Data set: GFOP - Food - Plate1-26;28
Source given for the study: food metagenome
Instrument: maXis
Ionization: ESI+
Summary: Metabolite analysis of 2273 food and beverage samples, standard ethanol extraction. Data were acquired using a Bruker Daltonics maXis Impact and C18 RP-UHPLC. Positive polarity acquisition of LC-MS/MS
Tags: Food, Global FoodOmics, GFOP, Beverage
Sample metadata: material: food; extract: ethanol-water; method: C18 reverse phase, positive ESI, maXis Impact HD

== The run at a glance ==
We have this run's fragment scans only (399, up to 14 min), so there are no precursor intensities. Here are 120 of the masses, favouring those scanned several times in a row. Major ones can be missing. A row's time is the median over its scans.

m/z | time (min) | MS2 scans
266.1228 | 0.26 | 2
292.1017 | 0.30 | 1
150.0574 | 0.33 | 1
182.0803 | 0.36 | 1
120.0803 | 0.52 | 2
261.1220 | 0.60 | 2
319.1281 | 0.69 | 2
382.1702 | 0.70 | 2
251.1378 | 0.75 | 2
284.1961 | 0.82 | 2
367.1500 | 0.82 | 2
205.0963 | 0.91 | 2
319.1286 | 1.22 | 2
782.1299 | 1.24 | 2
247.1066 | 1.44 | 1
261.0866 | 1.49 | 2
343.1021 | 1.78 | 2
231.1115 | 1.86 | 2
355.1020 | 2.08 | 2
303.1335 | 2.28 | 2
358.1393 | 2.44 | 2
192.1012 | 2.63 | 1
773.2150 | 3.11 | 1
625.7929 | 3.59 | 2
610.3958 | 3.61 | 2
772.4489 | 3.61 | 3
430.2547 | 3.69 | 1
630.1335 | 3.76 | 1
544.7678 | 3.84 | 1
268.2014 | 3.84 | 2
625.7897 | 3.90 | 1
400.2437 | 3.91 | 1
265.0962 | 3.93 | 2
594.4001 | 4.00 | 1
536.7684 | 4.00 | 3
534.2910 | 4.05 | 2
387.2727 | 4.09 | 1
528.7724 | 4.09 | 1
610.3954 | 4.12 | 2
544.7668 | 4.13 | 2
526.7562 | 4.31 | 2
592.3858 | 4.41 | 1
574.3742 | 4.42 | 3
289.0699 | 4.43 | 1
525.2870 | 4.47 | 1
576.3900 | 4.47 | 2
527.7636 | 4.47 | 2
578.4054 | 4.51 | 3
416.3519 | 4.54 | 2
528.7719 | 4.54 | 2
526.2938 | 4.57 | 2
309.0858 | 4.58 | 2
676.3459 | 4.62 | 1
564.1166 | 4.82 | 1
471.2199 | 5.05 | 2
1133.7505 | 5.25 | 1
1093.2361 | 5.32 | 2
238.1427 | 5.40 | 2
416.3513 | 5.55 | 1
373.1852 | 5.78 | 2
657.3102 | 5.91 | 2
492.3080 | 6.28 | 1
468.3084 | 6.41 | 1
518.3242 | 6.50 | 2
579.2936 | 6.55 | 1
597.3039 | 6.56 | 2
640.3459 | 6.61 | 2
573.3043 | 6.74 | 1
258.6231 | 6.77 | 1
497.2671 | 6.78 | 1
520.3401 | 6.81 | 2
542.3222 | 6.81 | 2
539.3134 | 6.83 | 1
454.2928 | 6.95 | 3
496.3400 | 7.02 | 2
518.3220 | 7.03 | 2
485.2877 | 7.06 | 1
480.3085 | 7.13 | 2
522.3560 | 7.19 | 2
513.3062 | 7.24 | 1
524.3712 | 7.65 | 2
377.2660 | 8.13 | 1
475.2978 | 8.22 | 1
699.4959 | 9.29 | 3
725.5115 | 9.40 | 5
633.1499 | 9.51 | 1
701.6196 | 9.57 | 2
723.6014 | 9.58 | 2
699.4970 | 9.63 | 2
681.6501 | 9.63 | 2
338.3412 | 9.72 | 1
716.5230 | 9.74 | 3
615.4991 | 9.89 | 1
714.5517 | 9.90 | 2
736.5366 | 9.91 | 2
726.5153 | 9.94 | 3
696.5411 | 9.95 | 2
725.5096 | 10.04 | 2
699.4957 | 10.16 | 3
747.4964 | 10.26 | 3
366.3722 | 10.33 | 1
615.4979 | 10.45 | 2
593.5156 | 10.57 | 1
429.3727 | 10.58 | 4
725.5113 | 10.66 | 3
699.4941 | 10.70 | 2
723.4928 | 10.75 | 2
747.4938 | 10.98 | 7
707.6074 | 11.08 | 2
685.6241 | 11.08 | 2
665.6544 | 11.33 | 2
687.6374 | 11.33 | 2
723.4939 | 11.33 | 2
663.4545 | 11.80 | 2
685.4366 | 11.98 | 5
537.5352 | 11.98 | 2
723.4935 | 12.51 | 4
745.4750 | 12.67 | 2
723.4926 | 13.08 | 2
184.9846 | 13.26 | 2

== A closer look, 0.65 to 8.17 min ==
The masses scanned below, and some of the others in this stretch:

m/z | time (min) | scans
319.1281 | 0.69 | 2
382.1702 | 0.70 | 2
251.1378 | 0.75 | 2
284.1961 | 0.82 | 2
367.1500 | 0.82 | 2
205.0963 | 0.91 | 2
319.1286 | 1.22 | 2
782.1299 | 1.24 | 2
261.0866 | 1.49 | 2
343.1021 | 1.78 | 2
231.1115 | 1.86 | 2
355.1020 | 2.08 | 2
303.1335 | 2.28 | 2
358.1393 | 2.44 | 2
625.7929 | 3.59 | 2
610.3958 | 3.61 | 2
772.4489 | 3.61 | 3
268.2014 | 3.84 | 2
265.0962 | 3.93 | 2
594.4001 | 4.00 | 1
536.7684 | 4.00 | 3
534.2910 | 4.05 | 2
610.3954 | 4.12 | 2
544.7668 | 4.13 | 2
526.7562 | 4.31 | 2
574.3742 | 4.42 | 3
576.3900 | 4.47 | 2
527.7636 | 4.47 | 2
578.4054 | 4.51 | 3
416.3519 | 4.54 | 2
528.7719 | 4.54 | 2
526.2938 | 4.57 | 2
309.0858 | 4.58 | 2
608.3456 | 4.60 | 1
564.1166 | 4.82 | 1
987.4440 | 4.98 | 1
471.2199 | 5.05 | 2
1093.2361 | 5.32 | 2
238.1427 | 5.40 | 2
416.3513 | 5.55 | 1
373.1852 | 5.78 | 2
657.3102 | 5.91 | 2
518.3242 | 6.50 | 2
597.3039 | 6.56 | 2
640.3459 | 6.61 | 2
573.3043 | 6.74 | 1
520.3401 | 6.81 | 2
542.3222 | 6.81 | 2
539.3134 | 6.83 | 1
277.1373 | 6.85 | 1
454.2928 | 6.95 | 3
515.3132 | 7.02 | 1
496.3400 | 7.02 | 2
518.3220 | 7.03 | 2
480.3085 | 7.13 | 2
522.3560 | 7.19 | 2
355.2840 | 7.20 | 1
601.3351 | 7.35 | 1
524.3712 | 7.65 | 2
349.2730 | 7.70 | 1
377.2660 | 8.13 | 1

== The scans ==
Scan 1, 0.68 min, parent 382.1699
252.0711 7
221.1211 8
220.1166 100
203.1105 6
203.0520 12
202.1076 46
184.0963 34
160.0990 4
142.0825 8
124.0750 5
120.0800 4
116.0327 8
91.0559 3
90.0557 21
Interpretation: Tentatively CC(C)(COC1OC(CO)C(O)C(O)C1O)C(O)C(=O)NCCC(=O)O or a related isomer (C15H27NO10, [M+H]+). (p = 0.57). Class: Fatty Acyls.
Peak assignments: m/z 252.0711 C8H14NO8+ (loss of C7H14O2); m/z 220.1166 C9H18NO5+ (loss of C6H10O5); m/z 202.1076 C9H16NO4+ (loss of C6H12O6); m/z 184.0963 C9H14NO3+ (loss of C6H14O7); m/z 124.0750 C7H10NO+; m/z 120.0800 C8H10N+; m/z 116.0327 C4H6NO3+; m/z 90.0557 C3H8NO2+
Candidates for C15H27NO10 [M+H]+, with the chance of each: CC(C)(COC1OC(CO)C(O)C(O)C1O)C(O)C(=O)NCCC(=O)O, p=24%; something else, p=76%

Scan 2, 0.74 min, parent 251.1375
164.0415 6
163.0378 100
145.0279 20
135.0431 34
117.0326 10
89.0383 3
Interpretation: [M+H]+ of C13H18N2O3, probably Caffeoyl putrescin, NCCCCNC(=O)C=Cc1ccc(O)c(O)c1. (p = 0.88). Class: Cinnamic acids and derivatives.
Peak assignments: m/z 163.0378 C9H7O3+ caffeoyl acylium; m/z 135.0431 C8H7O2+ (loss of C5H12N2O); m/z 117.0326 C8H5O+ (loss of C5H14N2O2)
Candidates for C13H18N2O3 [M+H]+, with the chance of each: Caffeoyl putrescin, NCCCCNC(=O)C=Cc1ccc(O)c(O)c1, p=88%; something else, p=12%

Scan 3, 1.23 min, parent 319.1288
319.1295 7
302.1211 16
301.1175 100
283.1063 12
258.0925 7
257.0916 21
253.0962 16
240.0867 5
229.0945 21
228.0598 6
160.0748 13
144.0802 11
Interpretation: Ion C16H19N2O5+, likely [M+H]+ of C16H18N2O5; structure open. (p = 0.84).
Peak assignments: m/z 319.1295 C16H19N2O5+ (precursor); m/z 301.1175 C16H17N2O4+ (loss of H2O); m/z 283.1063 C16H15N2O3+ (loss of 2 H2O); m/z 257.0916 C14H13N2O3+ (loss of C2H6O2); m/z 253.0962 C15H13N2O2+; m/z 240.0867 C11H14NO5+ (loss of C5H5N); m/z 229.0945 C13H13N2O2+ (loss of C3H6O3); m/z 160.0748 C10H10NO+ (loss of C6H9NO4); m/z 144.0802 C10H10N+ (loss of C6H9NO5)

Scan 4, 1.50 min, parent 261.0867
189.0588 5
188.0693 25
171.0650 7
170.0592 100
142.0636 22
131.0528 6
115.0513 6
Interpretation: [M+H]+ of C13H12N2O4; best candidate, uncertain: O=C(O)C1Cc2c([nH]c3ccccc23)C(C(=O)O)N1. (p = 0.59).
Peak assignments: m/z 188.0693 C11H10NO2+ (loss of C2H3NO2); m/z 170.0592 C11H8NO+ (loss of C2H5NO3); m/z 142.0636 C10H8N+ (loss of C3H5NO4)
Candidates for C13H12N2O4 [M+H]+, with the chance of each: O=C(O)C1Cc2c([nH]c3ccccc23)C(C(=O)O)N1, p=59%; something else, p=41%

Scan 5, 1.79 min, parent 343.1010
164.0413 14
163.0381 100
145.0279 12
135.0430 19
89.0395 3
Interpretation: Tentatively Caffeic acid hexoside, O=C(C=Cc1ccc(O)c(O)c1)OC1OC(CO)C(O)C(O)C1O or a related isomer (C15H18O9, [M+H]+). (p = 0.51). Class: Cinnamic acids and derivatives.
Peak assignments: m/z 163.0381 C9H7O3+ (loss of C6H12O6); m/z 145.0279 C9H5O2+ (loss of C6H14O7); m/z 135.0430 C8H7O2+

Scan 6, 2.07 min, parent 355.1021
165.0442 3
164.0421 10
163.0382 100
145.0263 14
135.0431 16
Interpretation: [M+H]+ of C16H18O9, probably Chlorogenic Acid, O=C(C=Cc1ccc(O)c(O)c1)OC1CC(O)(C(=O)O)CC(O)C1O. (p = 0.73). Class: Cinnamic acids and derivatives.
Peak assignments: m/z 163.0382 C9H7O3+ caffeoyl acylium; m/z 145.0263 C9H5O2+; m/z 135.0431 C8H7O2+
Candidates for C16H18O9 [M+H]+, with the chance of each: Chlorogenic Acid, O=C(C=Cc1ccc(O)c(O)c1)OC1CC(O)(C(=O)O)CC(O)C1O, p=73%; Cryptochlorogenic acid, O=C(C=Cc1ccc(O)c(O)c1)OC1C(O)CC(O)(C(=O)O)CC1O, p=4%; something else, p=23%

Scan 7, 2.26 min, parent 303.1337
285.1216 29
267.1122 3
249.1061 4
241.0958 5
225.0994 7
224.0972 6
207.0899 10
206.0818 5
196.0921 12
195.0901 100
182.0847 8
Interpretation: [M+H]+ of C16H18N2O4; best candidate, uncertain: Aspergillspin B, OCC(O)C(O)CC(O)c1nccc2c1[nH]c1ccccc12. (p = 0.63). Class: Harmala alkaloids.
Peak assignments: m/z 285.1216 C16H17N2O3+ (loss of H2O); m/z 241.0958 C14H13N2O2+ (loss of C2H6O2); m/z 225.0994 C14H13N2O+ (loss of C2H6O3); m/z 207.0899 C14H11N2+; m/z 206.0818 C11H12NO3+ (loss of C5H7NO); m/z 195.0901 C13H11N2+ (loss of C3H8O4)
Candidates for C16H18N2O4 [M+H]+, with the chance of each: Aspergillspin B, OCC(O)C(O)CC(O)c1nccc2c1[nH]c1ccccc12, p=63%; something else, p=37%

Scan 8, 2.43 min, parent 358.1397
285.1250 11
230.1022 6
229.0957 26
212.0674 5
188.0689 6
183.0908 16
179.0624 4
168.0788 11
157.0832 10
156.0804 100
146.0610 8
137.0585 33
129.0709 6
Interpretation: Tentative composition C18H20N3O5+. (p = 0.59).
Peak assignments: m/z 230.1022 C10H16NO5+ (loss of C8H4N2); m/z 229.0957 C13H13N2O2+ (loss of C5H7NO3); m/z 188.0689 C11H10NO2+ (loss of C7H10N2O3); m/z 183.0908 C12H11N2+ (loss of C6H9NO5); m/z 168.0788 C12H10N+ (loss of C6H10N2O5); m/z 156.0804 C11H10N+; m/z 137.0585 C8H9O2+

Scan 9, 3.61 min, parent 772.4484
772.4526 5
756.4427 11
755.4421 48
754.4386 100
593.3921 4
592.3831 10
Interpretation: Ion C39H66NO14+, likely [M+H]+ of C39H65NO14; structure open. (p = 0.77).
Peak assignments: m/z 772.4526 C39H66NO14+ (precursor); m/z 754.4386 C39H64NO13+ (loss of H2O); m/z 592.3831 C33H54NO8+ (loss of C6H12O6)

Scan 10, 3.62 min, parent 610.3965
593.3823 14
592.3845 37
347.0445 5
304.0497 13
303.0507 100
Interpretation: The ion is C33H56NO9+. A better scan would help confirm this.

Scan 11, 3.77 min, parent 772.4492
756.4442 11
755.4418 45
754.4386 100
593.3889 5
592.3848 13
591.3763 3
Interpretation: Ion C39H66NO14+, likely [M+H]+ of C39H65NO14; structure open. (p = 0.77).
Peak assignments: m/z 754.4386 C39H64NO13+ (loss of H2O); m/z 592.3848 C33H54NO8+ (loss of C6H12O6)

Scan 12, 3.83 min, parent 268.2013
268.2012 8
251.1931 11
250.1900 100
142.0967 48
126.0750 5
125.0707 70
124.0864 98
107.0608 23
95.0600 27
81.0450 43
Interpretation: [M+H]+ of C14H25N3O2; best candidate, uncertain: CCCCCCCC(=O)NC(CO)Cc1cnc[nH]1. (p = 0.64). Class: Fatty Acyls.
Peak assignments: m/z 268.2012 C14H26N3O2+ (precursor); m/z 250.1900 C14H24N3O+ (loss of H2O); m/z 142.0967 C6H12N3O+ (loss of C8H14O); m/z 125.0707 C6H9N2O+ (loss of C8H17NO); m/z 124.0864 C6H10N3+ (loss of C8H16O2); m/z 107.0608 C6H7N2+ (loss of C8H19NO2); m/z 95.0600 C5H7N2+ (loss of C9H19NO2); m/z 81.0450 C4H5N2+ (loss of C10H21NO2)
Candidates for C14H25N3O2 [M+H]+, with the chance of each: CCCCCCCC(=O)NC(CO)Cc1cnc[nH]1, p=64%; something else, p=36%

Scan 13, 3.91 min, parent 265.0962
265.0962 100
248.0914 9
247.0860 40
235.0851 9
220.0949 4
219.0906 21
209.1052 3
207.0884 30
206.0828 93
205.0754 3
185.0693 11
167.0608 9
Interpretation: [M+H]+ of C16H12N2O2, probably Perlolyrine, OCc1ccc(-c2nccc3c2[nH]c2ccccc23)o1. (p = 0.74).
Peak assignments: m/z 265.0962 C16H13N2O2+ (precursor); m/z 247.0860 C16H11N2O+ (loss of H2O); m/z 235.0851 C15H11N2O+ (loss of CH2O); m/z 219.0906 C15H11N2+ (loss of CH2O2); m/z 185.0693 C11H9N2O+ (loss of C5H4O); m/z 167.0608 C11H7N2+ (loss of C5H6O2)
Candidates for C16H12N2O2 [M+H]+, with the chance of each: Perlolyrine, OCc1ccc(-c2nccc3c2[nH]c2ccccc23)o1, p=74%; something else, p=26%

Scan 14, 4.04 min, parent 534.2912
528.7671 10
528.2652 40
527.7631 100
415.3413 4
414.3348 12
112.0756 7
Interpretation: Tentative composition C25H44NO11+. Some main peaks are unassigned, so the spectrum may be mixed.

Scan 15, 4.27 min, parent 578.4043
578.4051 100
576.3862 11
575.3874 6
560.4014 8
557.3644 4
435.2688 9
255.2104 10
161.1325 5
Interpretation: Tentative composition C33H56NO7+.

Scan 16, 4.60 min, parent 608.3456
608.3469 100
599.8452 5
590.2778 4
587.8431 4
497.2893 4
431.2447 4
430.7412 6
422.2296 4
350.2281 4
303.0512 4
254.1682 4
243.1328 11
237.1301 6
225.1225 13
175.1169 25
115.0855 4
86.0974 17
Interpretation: Low-mass fragments fit 115.0855 C5H11N2O+, 86.0974 C5H12N+. Commonly read as 86.0974 (leucine or isoleucine immonium), though other structures fit.

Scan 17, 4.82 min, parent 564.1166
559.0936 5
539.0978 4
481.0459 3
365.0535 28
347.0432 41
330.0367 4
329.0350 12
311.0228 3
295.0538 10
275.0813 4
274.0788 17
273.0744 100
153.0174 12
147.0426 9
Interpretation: Ranked ion formulas (unconfirmed): C25H26NO12S+ 0.10.

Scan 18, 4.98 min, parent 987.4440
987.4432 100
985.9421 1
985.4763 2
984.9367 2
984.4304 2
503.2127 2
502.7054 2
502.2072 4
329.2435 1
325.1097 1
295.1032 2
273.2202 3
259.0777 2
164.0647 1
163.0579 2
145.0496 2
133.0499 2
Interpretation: Ion C45H72NaO22+, likely [M+Na]+ of C45H72O22; structure open. This ion alone may not settle the call. (p = 0.86).
Peak assignments: m/z 987.4432 C45H72NaO22+ (precursor); m/z 295.1032 C11H19O9+; m/z 273.2202 C19H29O+; m/z 163.0579 C6H11O5+; m/z 145.0496 C6H9O4+; m/z 133.0499 C5H9O4+

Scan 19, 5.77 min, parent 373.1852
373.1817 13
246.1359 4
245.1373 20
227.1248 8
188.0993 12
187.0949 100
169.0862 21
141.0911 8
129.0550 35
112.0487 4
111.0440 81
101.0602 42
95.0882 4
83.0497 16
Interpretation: Tentative composition C18H29O8+. This ion alone may not settle the call. (p = 0.76).
Peak assignments: m/z 373.1817 C18H29O8+ (precursor); m/z 245.1373 C12H21O5+ (loss of C6H8O3); m/z 227.1248 C12H19O4+ (loss of C6H10O4); m/z 187.0949 C9H15O4+ (loss of C9H14O4); m/z 169.0862 C9H13O3+; m/z 141.0911 C8H13O2+; m/z 129.0550 C6H9O3+; m/z 111.0440 C6H7O2+; m/z 101.0602 C5H9O2+; m/z 83.0497 C5H7O+

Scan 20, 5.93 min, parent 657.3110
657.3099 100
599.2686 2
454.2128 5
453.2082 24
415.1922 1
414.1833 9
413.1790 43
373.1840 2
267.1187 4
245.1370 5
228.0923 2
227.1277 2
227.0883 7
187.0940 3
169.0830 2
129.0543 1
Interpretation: Tentative composition C30H50NaO14+. (p = 0.51).
Peak assignments: m/z 657.3099 C30H50NaO14+ (precursor); m/z 267.1187 C12H20NaO5+; m/z 227.1277 C12H19O4+

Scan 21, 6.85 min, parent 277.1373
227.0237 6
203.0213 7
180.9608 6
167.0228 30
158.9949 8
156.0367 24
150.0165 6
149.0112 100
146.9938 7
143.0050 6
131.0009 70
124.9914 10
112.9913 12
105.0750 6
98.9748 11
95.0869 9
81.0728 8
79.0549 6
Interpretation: Reads as calcium adduct ion (CaC11H27NO2S+). (p = 0.58)

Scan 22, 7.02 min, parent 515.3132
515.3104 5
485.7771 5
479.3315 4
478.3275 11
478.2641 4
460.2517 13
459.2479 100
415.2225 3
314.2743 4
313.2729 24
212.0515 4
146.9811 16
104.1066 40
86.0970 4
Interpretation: Mass differences fit C4H8 to 459.2479. Low-mass fragments fit 104.1066 C5H14NO+. Commonly read as 104.1066 (choline), though other structures fit.

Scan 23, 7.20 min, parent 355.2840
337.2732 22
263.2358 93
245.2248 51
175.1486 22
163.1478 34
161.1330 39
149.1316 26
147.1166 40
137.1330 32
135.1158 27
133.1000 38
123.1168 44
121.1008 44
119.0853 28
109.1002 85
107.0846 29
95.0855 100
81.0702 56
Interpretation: Ion C21H39O4+, likely [M+H]+ of C21H38O4; structure open. (p = 0.95).
Peak assignments: m/z 337.2732 C21H37O3+ (loss of H2O); m/z 263.2358 C18H31O+ (loss of C3H8O3); m/z 245.2248 C18H29+; m/z 175.1486 C13H19+; m/z 163.1478 C12H19+ (loss of C9H20O4); m/z 161.1330 C12H17+; m/z 149.1316 C11H17+; m/z 147.1166 C11H15+; m/z 137.1330 C10H17+; m/z 135.1158 C10H15+; m/z 133.1000 C10H13+; m/z 123.1168 C9H15+; m/z 121.1008 C9H13+; m/z 119.0853 C9H11+; m/z 109.1002 C8H13+; m/z 107.0846 C8H11+; m/z 95.0855 C7H11+; m/z 81.0702 C6H9+

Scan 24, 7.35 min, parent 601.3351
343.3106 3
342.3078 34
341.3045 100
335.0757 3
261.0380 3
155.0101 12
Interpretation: Likely the lipid LPI 18:0 (C27H53O12P, [M+H]+). (p = 0.78).
Peak assignments: m/z 341.3045 C21H41O3+; m/z 155.0101 C3H8O5P+

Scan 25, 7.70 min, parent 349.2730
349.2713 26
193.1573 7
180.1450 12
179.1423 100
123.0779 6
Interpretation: Tentatively 12,15-Epoxy-13,14-dimethyleicosa-10,12,14-trienoic acid, CCCCCc1oc(C=CCCCCCCCCC(=O)O)c(C)c1C or a related isomer (C22H36O3, [M+H]+). (p = 0.51).
Peak assignments: m/z 349.2713 C22H37O3+ (precursor); m/z 193.1573 C13H21O+ (loss of C9H16O2); m/z 179.1423 C12H19O+ (loss of C10H18O2)
Candidates for C22H36O3 [M+H]+, with the chance of each: 12,15-Epoxy-13,14-dimethyleicosa-10,12,14-trienoic acid, CCCCCc1oc(C=CCCCCCCCCC(=O)O)c(C)c1C, p=32%; 10-(4-octylfuran-3-yl)dec-8-enoic acid, CCCCCCCCc1cocc1CC=CCCCCCCC(=O)O, p=4%; something else, p=64%

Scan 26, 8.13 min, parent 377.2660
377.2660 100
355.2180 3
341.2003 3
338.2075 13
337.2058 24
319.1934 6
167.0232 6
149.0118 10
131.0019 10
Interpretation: Tentative composition C21H38NaO4+. A better scan would help confirm this.

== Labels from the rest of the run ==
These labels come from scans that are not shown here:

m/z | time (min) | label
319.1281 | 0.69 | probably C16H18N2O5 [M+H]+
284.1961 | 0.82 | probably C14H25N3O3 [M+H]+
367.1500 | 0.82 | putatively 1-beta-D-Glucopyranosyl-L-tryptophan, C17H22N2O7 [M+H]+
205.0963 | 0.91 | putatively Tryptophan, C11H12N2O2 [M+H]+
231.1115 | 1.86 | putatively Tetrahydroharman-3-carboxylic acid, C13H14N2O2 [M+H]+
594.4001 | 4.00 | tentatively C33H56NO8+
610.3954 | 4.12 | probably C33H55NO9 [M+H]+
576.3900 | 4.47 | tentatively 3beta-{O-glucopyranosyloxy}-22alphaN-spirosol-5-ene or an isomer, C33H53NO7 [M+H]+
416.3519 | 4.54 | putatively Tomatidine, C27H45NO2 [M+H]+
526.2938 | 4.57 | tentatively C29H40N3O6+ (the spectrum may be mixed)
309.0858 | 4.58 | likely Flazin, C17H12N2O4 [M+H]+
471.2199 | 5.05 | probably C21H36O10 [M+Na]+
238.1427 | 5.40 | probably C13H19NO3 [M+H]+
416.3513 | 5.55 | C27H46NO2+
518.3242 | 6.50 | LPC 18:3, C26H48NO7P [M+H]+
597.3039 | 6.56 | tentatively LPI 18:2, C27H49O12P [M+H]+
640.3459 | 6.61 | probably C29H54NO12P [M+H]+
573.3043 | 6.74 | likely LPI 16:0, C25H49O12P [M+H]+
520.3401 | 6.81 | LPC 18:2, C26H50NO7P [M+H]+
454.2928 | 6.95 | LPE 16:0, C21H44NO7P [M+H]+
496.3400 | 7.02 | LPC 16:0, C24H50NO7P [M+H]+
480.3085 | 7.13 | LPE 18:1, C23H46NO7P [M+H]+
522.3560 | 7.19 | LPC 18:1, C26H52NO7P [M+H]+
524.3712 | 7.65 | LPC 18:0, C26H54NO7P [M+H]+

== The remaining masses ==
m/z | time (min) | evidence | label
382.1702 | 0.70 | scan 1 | tentatively CC(C)(COC1OC(CO)C(O)C(O)C1O)C(O)C(=O)NCCC(=O)O or an isomer, C15H27NO10 [M+H]+
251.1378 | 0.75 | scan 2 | likely Caffeoyl putrescin, C13H18N2O3 [M+H]+
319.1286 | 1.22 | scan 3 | probably C16H18N2O5 [M+H]+
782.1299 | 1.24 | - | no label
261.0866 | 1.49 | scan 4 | tentatively O=C(O)C1Cc2c([nH]c3ccccc23)C(C(=O)O)N1, C13H12N2O4 [M+H]+
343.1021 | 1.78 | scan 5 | tentatively Caffeic acid hexoside or an isomer, C15H18O9 [M+H]+
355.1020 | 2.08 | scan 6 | likely Chlorogenic Acid, C16H18O9 [M+H]+
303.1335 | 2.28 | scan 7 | tentatively Aspergillspin B, C16H18N2O4 [M+H]+
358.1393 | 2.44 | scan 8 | tentatively C18H20N3O5+
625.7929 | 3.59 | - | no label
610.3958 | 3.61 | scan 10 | probably C33H56NO9+
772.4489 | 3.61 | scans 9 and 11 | probably C39H65NO14 [M+H]+
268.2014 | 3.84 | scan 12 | tentatively CCCCCCCC(=O)NC(CO)Cc1cnc[nH]1, C14H25N3O2 [M+H]+
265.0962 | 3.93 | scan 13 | likely Perlolyrine, C16H12N2O2 [M+H]+
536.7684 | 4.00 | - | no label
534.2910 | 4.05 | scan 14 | tentatively C25H44NO11+ (the spectrum may be mixed)
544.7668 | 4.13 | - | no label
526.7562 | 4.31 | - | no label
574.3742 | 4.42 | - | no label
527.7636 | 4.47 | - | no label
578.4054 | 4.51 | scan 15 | tentatively C33H56NO7+
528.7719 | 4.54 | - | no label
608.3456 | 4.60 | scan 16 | no label
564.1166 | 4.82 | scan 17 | no label
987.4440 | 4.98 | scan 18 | probably C45H72O22 [M+Na]+
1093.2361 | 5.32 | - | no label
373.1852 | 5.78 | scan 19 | tentatively C18H29O8+
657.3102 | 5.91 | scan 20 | tentatively C30H50NaO14+
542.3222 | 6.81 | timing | probably [M+Na]+ of the molecule that gives 520.3401 (LPC 18:2)
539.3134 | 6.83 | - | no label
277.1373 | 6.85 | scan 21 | probably a calcium adduct ion
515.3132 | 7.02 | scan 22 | no label
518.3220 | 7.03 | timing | probably [M+Na]+ of the molecule that gives 496.3400 (LPC 16:0)
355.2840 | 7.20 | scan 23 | probably C21H38O4 [M+H]+
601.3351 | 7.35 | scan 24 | likely LPI 18:0, C27H53O12P [M+H]+
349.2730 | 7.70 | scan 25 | tentatively 12,15-Epoxy-13,14-dimethyleicosa-10,12,14-trienoic acid or an isomer, C22H36O3 [M+H]+
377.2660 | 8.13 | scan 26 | tentatively C21H38NaO4+

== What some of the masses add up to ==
- At 6.81 min, 2 masses probably come from one molecule, LPC 18:2 (C26H50NO7P): 520.3401 [M+H]+ and 542.3222 [M+Na]+.
- At 7.02 min, 2 masses probably come from one molecule, LPC 16:0 (C24H50NO7P): 496.3400 [M+H]+ and 518.3220 [M+Na]+.